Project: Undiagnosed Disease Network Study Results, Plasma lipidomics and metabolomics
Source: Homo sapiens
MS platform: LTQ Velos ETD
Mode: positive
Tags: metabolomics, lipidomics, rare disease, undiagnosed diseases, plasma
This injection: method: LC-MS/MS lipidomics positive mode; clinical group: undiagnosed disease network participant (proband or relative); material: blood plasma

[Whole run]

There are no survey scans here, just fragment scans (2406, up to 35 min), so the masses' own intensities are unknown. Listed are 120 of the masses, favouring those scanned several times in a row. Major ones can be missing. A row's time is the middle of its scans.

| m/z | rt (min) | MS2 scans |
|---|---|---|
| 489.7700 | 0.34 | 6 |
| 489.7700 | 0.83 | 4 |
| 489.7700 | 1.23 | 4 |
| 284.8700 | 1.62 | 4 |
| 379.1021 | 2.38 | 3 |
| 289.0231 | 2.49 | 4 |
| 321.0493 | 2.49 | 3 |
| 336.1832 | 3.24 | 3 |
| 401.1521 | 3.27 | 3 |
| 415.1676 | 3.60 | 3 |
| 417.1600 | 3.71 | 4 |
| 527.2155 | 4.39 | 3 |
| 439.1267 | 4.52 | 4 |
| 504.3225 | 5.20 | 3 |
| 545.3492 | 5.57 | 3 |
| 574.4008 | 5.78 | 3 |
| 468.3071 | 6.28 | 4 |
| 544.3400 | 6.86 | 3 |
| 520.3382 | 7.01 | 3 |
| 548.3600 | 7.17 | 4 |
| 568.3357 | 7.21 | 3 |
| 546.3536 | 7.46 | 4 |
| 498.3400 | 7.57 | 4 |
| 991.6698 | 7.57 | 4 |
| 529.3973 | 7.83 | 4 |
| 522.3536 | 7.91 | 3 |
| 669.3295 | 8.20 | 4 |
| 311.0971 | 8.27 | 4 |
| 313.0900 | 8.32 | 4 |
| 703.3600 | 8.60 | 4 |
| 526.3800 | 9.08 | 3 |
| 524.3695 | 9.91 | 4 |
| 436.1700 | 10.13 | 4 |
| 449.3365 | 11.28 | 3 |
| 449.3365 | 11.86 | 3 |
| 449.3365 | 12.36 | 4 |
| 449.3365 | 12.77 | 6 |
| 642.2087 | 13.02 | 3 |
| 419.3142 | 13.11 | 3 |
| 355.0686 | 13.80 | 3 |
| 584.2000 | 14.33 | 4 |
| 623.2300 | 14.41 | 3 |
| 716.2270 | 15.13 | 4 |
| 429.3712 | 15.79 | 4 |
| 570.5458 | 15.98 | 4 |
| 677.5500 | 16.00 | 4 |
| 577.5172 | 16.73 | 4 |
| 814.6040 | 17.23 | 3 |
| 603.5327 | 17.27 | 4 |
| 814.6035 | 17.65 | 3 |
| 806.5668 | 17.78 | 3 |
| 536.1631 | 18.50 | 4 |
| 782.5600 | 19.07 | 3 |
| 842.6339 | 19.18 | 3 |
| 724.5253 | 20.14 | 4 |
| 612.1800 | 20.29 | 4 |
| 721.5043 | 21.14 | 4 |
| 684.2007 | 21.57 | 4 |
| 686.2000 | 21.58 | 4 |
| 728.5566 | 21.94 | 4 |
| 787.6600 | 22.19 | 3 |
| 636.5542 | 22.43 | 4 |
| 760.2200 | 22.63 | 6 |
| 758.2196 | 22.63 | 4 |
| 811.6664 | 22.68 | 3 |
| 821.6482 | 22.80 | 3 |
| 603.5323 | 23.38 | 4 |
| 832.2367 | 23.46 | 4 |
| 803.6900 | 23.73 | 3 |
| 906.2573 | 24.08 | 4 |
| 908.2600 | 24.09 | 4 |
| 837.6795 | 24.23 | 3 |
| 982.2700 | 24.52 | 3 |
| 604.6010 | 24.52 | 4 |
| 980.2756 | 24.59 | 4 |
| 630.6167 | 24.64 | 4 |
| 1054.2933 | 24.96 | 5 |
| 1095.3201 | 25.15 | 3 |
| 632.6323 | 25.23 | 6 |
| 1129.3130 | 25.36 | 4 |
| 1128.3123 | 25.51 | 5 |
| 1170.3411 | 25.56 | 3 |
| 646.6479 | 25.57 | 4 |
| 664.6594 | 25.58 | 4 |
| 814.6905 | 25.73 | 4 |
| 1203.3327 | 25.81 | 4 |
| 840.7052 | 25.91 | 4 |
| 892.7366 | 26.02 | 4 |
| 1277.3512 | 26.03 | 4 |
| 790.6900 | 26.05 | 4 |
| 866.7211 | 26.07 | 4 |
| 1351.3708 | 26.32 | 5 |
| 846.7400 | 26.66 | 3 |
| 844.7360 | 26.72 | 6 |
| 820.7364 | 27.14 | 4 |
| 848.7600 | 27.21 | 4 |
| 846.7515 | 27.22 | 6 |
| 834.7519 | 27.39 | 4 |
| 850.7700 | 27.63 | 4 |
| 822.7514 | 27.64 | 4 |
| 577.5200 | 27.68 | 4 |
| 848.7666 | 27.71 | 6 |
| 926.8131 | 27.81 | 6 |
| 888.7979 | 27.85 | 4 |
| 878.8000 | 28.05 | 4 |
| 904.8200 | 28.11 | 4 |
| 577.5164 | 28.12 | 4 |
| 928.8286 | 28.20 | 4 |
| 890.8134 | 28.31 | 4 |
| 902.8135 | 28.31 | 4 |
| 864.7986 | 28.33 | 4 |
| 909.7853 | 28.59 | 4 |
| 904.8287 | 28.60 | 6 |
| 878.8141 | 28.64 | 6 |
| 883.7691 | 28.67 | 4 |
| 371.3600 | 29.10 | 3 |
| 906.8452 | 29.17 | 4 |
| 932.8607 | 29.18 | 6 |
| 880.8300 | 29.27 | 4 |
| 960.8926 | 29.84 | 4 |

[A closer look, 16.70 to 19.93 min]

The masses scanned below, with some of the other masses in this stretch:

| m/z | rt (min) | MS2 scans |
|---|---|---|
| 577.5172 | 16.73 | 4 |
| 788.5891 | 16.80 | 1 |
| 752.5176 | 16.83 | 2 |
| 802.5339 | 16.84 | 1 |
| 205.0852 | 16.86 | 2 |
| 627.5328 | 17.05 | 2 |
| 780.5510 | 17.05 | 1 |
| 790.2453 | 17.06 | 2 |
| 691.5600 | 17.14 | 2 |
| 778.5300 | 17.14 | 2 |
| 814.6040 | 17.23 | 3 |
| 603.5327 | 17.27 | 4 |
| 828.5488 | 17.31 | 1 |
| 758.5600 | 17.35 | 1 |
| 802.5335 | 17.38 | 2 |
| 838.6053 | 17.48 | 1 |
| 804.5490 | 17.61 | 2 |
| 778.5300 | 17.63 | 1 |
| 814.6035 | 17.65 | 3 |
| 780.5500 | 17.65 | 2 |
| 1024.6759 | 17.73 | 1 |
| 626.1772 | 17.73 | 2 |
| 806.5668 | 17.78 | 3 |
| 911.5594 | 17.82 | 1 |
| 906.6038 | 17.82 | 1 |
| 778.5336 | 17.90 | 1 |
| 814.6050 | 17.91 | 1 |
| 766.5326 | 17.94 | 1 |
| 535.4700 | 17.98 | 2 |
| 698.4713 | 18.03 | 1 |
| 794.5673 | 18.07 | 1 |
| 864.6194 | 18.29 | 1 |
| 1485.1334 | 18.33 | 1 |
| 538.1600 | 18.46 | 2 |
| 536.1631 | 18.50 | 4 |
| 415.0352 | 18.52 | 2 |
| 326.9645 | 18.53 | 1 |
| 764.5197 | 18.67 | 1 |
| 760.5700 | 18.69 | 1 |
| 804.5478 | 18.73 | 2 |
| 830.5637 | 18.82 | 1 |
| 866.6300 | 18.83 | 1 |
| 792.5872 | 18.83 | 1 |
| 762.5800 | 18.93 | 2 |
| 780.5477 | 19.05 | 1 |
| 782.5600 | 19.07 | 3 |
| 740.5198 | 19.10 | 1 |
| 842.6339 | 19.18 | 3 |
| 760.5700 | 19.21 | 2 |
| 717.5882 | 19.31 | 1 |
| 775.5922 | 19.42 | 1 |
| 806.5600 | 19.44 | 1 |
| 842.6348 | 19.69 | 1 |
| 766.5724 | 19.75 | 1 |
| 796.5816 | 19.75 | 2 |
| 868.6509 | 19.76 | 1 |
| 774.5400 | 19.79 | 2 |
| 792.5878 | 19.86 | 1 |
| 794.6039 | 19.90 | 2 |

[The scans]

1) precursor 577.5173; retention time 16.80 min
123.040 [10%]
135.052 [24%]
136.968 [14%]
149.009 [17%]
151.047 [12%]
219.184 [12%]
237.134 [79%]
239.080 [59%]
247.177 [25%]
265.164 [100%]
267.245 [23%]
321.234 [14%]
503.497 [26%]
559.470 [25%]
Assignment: Composition C37H69O4+; not identified further. This scan alone may not settle the call. Some main peaks are unassigned, so the spectrum may be mixed.

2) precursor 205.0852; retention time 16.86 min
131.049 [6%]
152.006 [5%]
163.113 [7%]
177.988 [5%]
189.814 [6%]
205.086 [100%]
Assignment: Tentative composition C12H13O3+.

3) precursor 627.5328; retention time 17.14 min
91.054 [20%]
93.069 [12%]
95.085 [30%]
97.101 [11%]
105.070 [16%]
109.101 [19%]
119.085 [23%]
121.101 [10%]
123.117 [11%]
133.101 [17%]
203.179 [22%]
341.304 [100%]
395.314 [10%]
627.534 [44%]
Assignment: Tentative composition C41H71O4+.
Assigned peaks:
  91.054 C7H7+
  93.069 C7H9+
  95.085 C7H11+
  97.101 C7H13+
  105.070 C8H9+
  109.101 C8H13+
  119.085 C9H11+
  121.101 C9H13+
  123.117 C9H15+
  133.101 C10H13+
  203.179 C15H23+
  341.304 C21H41O3+
  395.314 C24H43O4+
  627.534 C41H71O4+ precursor

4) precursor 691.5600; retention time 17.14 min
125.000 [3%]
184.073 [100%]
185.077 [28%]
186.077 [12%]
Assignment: Likely inorganic or metal-containing ion. This scan alone may not settle the call. Estimated probability 0.75.

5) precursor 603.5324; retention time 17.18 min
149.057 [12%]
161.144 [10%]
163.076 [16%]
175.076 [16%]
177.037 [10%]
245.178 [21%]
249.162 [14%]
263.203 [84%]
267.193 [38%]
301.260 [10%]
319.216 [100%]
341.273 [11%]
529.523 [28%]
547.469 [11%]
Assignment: Composition C39H71O4+; not identified further. This scan alone may not settle the call.

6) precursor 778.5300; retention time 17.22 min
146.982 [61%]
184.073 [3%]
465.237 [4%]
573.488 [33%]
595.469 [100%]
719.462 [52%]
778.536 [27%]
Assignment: Tentative composition C42H78NNaO8P+. Estimated probability 0.51. Class: Glycerophospholipids.
Assigned peaks:
  146.982 C2H5NaO4P+
  573.488 C37H65O4+
  719.462 C39H69NaO8P+ (loss of C3H9N)
  778.536 C42H78NNaO8P+ precursor

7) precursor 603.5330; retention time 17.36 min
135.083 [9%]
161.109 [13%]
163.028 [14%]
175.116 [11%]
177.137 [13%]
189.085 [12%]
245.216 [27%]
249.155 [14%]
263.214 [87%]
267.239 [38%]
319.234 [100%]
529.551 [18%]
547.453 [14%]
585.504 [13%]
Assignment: Tentative composition C39H71O4+. Some main peaks are unassigned, so the spectrum may be mixed.

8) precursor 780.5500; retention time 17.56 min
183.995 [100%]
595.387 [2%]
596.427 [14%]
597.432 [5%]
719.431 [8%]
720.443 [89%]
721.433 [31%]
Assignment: Tentative composition C44H79NO8P+. This scan alone may not settle the call. Some main peaks are unassigned, so the spectrum may be mixed.

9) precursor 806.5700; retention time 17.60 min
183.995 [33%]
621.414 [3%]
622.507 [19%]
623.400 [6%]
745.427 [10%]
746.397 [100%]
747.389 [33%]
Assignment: Tentative composition C46H81NO8P+. This scan alone may not settle the call. Some main peaks are unassigned, so the spectrum may be mixed.

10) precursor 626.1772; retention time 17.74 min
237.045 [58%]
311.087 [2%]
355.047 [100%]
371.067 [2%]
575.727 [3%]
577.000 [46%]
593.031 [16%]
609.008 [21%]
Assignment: Likely siloxane background ion. This scan alone may not settle the call. Estimated probability 0.93.

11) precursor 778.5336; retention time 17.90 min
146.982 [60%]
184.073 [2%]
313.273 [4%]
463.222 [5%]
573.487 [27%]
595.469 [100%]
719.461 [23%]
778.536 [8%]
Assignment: Tentative composition C42H78NNaO8P+. Estimated probability 0.51. Class: Glycerophospholipids.
Assigned peaks:
  146.982 C2H5NaO4P+
  463.222 C23H37NaO6P+
  573.487 C37H65O4+
  719.461 C39H69NaO8P+ (loss of C3H9N)
  778.536 C42H78NNaO8P+ precursor

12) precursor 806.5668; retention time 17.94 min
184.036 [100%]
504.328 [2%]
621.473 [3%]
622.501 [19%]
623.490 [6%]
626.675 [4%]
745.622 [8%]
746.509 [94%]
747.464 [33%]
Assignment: Tentative composition C46H81NO8P+. Estimated probability 0.56.
Assigned peaks:
  184.036 C4H11NO5P+
  746.509 C43H73NO7P+ (loss of C3H8O)

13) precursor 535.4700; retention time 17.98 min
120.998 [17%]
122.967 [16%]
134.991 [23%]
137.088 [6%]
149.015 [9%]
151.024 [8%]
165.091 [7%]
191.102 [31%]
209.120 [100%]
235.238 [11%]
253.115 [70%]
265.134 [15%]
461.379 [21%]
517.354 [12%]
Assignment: Composition C34H63O4+; not identified further. This scan alone may not settle the call. Some main peaks are unassigned, so the spectrum may be mixed.

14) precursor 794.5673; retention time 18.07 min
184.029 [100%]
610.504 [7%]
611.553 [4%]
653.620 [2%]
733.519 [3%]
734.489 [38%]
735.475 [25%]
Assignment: Tentative composition C45H81NO8P+. Estimated probability 0.79. Class: Glycerophospholipids. This scan alone may not settle the call.
Assigned peaks:
  184.029 C8H9O3P+•
  734.489 C42H71O8P+•

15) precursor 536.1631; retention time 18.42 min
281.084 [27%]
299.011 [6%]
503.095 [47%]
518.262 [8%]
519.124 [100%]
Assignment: Likely siloxane background ion. This scan alone may not settle the call. Estimated probability 0.93.

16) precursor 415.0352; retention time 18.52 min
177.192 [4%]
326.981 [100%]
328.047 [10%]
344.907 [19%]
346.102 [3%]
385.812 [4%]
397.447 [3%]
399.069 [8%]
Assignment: Likely inorganic or metal-containing ion. This scan alone may not settle the call. Estimated probability 0.78.

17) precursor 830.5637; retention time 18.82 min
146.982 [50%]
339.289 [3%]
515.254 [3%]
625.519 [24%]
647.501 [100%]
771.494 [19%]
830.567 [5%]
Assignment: C46H82NNaO8P+; most likely C46H82NO8P as [M+Na]+. No structure assigned. Estimated probability 0.78. Class: Glycerophospholipids.
Assigned peaks:
  146.982 C2H5NaO4P+
  625.519 C41H69O4+
  771.494 C43H73NaO8P+ (loss of C3H9N)
  830.567 C46H82NNaO8P+ precursor

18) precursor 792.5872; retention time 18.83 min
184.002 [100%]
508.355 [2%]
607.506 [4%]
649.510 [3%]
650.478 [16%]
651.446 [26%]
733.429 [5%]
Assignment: Tentative composition C46H83NO7P+. This scan alone may not settle the call.

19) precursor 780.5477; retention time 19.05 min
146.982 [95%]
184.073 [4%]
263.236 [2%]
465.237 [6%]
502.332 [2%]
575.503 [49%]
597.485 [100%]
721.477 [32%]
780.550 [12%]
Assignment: C42H80NNaO8P+; most likely C42H80NO8P as [M+Na]+. No structure assigned. Estimated probability 0.83. Class: Glycerophospholipids.
Assigned peaks:
  146.982 C2H5NaO4P+
  465.237 C23H39NaO6P+
  575.503 C37H67O4+
  721.477 C39H71NaO8P+ (loss of C3H9N)
  780.550 C42H80NNaO8P+ precursor

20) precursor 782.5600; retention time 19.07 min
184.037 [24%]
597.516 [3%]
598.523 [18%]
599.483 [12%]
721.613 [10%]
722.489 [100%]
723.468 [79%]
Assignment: Tentative composition C42H82NNaO8P+. This scan alone may not settle the call.

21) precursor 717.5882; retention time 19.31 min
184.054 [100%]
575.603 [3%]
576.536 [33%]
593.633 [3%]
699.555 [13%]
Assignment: Tentative composition C40H82N2O6P+.

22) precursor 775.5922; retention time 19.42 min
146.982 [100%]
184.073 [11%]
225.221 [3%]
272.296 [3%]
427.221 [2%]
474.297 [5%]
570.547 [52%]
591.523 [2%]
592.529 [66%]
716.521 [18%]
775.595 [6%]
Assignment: Tentative composition C42H84N2O8P+. This scan alone may not settle the call. Estimated probability 0.76.
Assigned peaks:
  184.073 C5H15NO4P+
  474.297 C24H45NO6P+
  592.529 C37H70NO4+
  716.521 C39H75NO8P+ (loss of C3H9N)
  775.595 C42H84N2O8P+ precursor

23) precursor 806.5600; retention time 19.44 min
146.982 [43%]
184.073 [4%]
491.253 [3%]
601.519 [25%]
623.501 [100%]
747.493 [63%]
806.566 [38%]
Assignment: Probably PC 36:3, C44H82NO8P, as [M+Na]+. Estimated probability 0.83.
Assigned peaks:
  146.982 C2H5NaO4P+
  601.519 C39H69O4+
  747.493 C41H73NaO8P+ (loss of C3H9N)
  806.566 C44H82NNaO8P+ precursor

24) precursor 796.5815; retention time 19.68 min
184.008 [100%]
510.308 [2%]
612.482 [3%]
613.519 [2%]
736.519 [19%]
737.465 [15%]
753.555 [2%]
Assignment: Tentative composition C45H83NO8P+.

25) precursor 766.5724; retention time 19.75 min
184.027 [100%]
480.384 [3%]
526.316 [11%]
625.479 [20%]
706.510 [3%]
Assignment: Tentative composition C44H81NO7P+. This scan alone may not settle the call.

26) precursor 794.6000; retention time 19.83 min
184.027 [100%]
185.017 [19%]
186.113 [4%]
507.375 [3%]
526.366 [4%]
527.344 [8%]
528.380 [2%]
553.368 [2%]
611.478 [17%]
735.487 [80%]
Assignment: Composition C46H85NO7P+; not identified further. Estimated probability 0.93. Class: Glycerophospholipids. This scan alone may not settle the call.
Assigned peaks:
  184.027 C8H9O3P+•
  526.366 C29H53NO5P+
  611.478 C36H68O5P+

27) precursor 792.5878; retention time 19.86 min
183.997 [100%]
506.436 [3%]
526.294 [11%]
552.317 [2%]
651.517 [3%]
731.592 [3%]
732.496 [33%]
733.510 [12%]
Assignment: Tentative composition C46H83NO7P+. This scan alone may not settle the call. Some main peaks are unassigned, so the spectrum may be mixed.

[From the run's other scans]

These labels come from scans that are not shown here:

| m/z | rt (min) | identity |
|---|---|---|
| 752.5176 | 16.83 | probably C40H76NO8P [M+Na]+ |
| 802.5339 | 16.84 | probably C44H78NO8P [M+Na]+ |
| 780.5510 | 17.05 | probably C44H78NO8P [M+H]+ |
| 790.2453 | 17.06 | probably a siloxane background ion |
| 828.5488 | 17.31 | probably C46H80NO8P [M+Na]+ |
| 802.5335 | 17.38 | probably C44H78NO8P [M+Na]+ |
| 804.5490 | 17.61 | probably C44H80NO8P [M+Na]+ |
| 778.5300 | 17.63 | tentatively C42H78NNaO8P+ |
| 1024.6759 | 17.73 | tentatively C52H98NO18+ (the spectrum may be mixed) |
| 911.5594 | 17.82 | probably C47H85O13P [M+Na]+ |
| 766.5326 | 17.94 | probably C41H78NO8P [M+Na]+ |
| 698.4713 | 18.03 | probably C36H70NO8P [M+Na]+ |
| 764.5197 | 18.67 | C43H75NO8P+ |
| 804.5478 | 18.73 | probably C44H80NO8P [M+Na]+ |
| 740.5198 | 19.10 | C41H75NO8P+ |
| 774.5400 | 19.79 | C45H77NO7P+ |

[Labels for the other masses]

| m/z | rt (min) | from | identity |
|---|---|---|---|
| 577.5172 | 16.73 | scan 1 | probably C37H69O4+ (the spectrum may be mixed) |
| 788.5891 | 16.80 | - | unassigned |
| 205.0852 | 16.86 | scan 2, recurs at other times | tentatively C12H13O3+ (perhaps background, or a peak's tail) |
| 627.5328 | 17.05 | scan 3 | tentatively C41H71O4+ |
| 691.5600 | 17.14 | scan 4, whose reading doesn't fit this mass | unassigned |
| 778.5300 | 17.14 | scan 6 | tentatively C42H78NNaO8P+ |
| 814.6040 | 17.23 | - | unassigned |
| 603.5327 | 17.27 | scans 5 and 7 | probably C39H71O4+ |
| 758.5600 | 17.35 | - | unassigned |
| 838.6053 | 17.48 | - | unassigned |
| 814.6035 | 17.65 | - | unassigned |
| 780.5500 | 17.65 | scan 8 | tentatively C44H79NO8P+ (the spectrum may be mixed) |
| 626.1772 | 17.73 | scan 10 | probably a siloxane background ion |
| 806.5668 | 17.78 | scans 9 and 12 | tentatively C46H81NO8P+ (the spectrum may be mixed) |
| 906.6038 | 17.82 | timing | probably [M+NH4]+ of the molecule that gives 911.5594 (C47H85O13P) |
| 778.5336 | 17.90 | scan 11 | tentatively C42H78NNaO8P+ |
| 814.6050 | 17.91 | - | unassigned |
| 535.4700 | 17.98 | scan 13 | probably C34H63O4+ (the spectrum may be mixed) |
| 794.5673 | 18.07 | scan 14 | tentatively C45H81NO8P+ |
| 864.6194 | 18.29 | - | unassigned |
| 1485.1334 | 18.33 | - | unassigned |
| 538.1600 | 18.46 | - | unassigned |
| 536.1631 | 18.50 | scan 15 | probably a siloxane background ion |
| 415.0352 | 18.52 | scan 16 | probably an inorganic or metal-containing ion |
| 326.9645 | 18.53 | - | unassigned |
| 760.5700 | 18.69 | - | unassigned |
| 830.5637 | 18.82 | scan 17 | probably C46H82NO8P [M+Na]+ |
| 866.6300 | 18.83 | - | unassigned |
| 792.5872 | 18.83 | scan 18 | tentatively C46H83NO7P+ |
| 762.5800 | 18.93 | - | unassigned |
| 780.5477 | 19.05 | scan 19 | probably C42H80NO8P [M+Na]+ |
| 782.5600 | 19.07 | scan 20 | tentatively C42H82NNaO8P+ |
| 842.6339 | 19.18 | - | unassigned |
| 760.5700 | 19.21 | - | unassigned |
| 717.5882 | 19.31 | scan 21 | tentatively C40H82N2O6P+ |
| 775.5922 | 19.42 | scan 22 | tentatively C42H84N2O8P+ |
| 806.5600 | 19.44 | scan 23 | likely PC 36:3, C44H82NO8P [M+Na]+ |
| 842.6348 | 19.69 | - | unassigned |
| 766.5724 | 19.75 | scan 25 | tentatively C44H81NO7P+ |
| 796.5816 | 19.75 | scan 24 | tentatively C45H83NO8P+ |
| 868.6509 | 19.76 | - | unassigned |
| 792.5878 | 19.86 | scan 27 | tentatively C46H83NO7P+ (the spectrum may be mixed) |
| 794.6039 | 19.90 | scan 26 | probably C46H85NO7P+ |

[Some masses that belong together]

- At 17.82 min, 2 masses probably come from one molecule, C47H85O13P: 911.5594 [M+Na]+ and 906.6038 [M+NH4]+.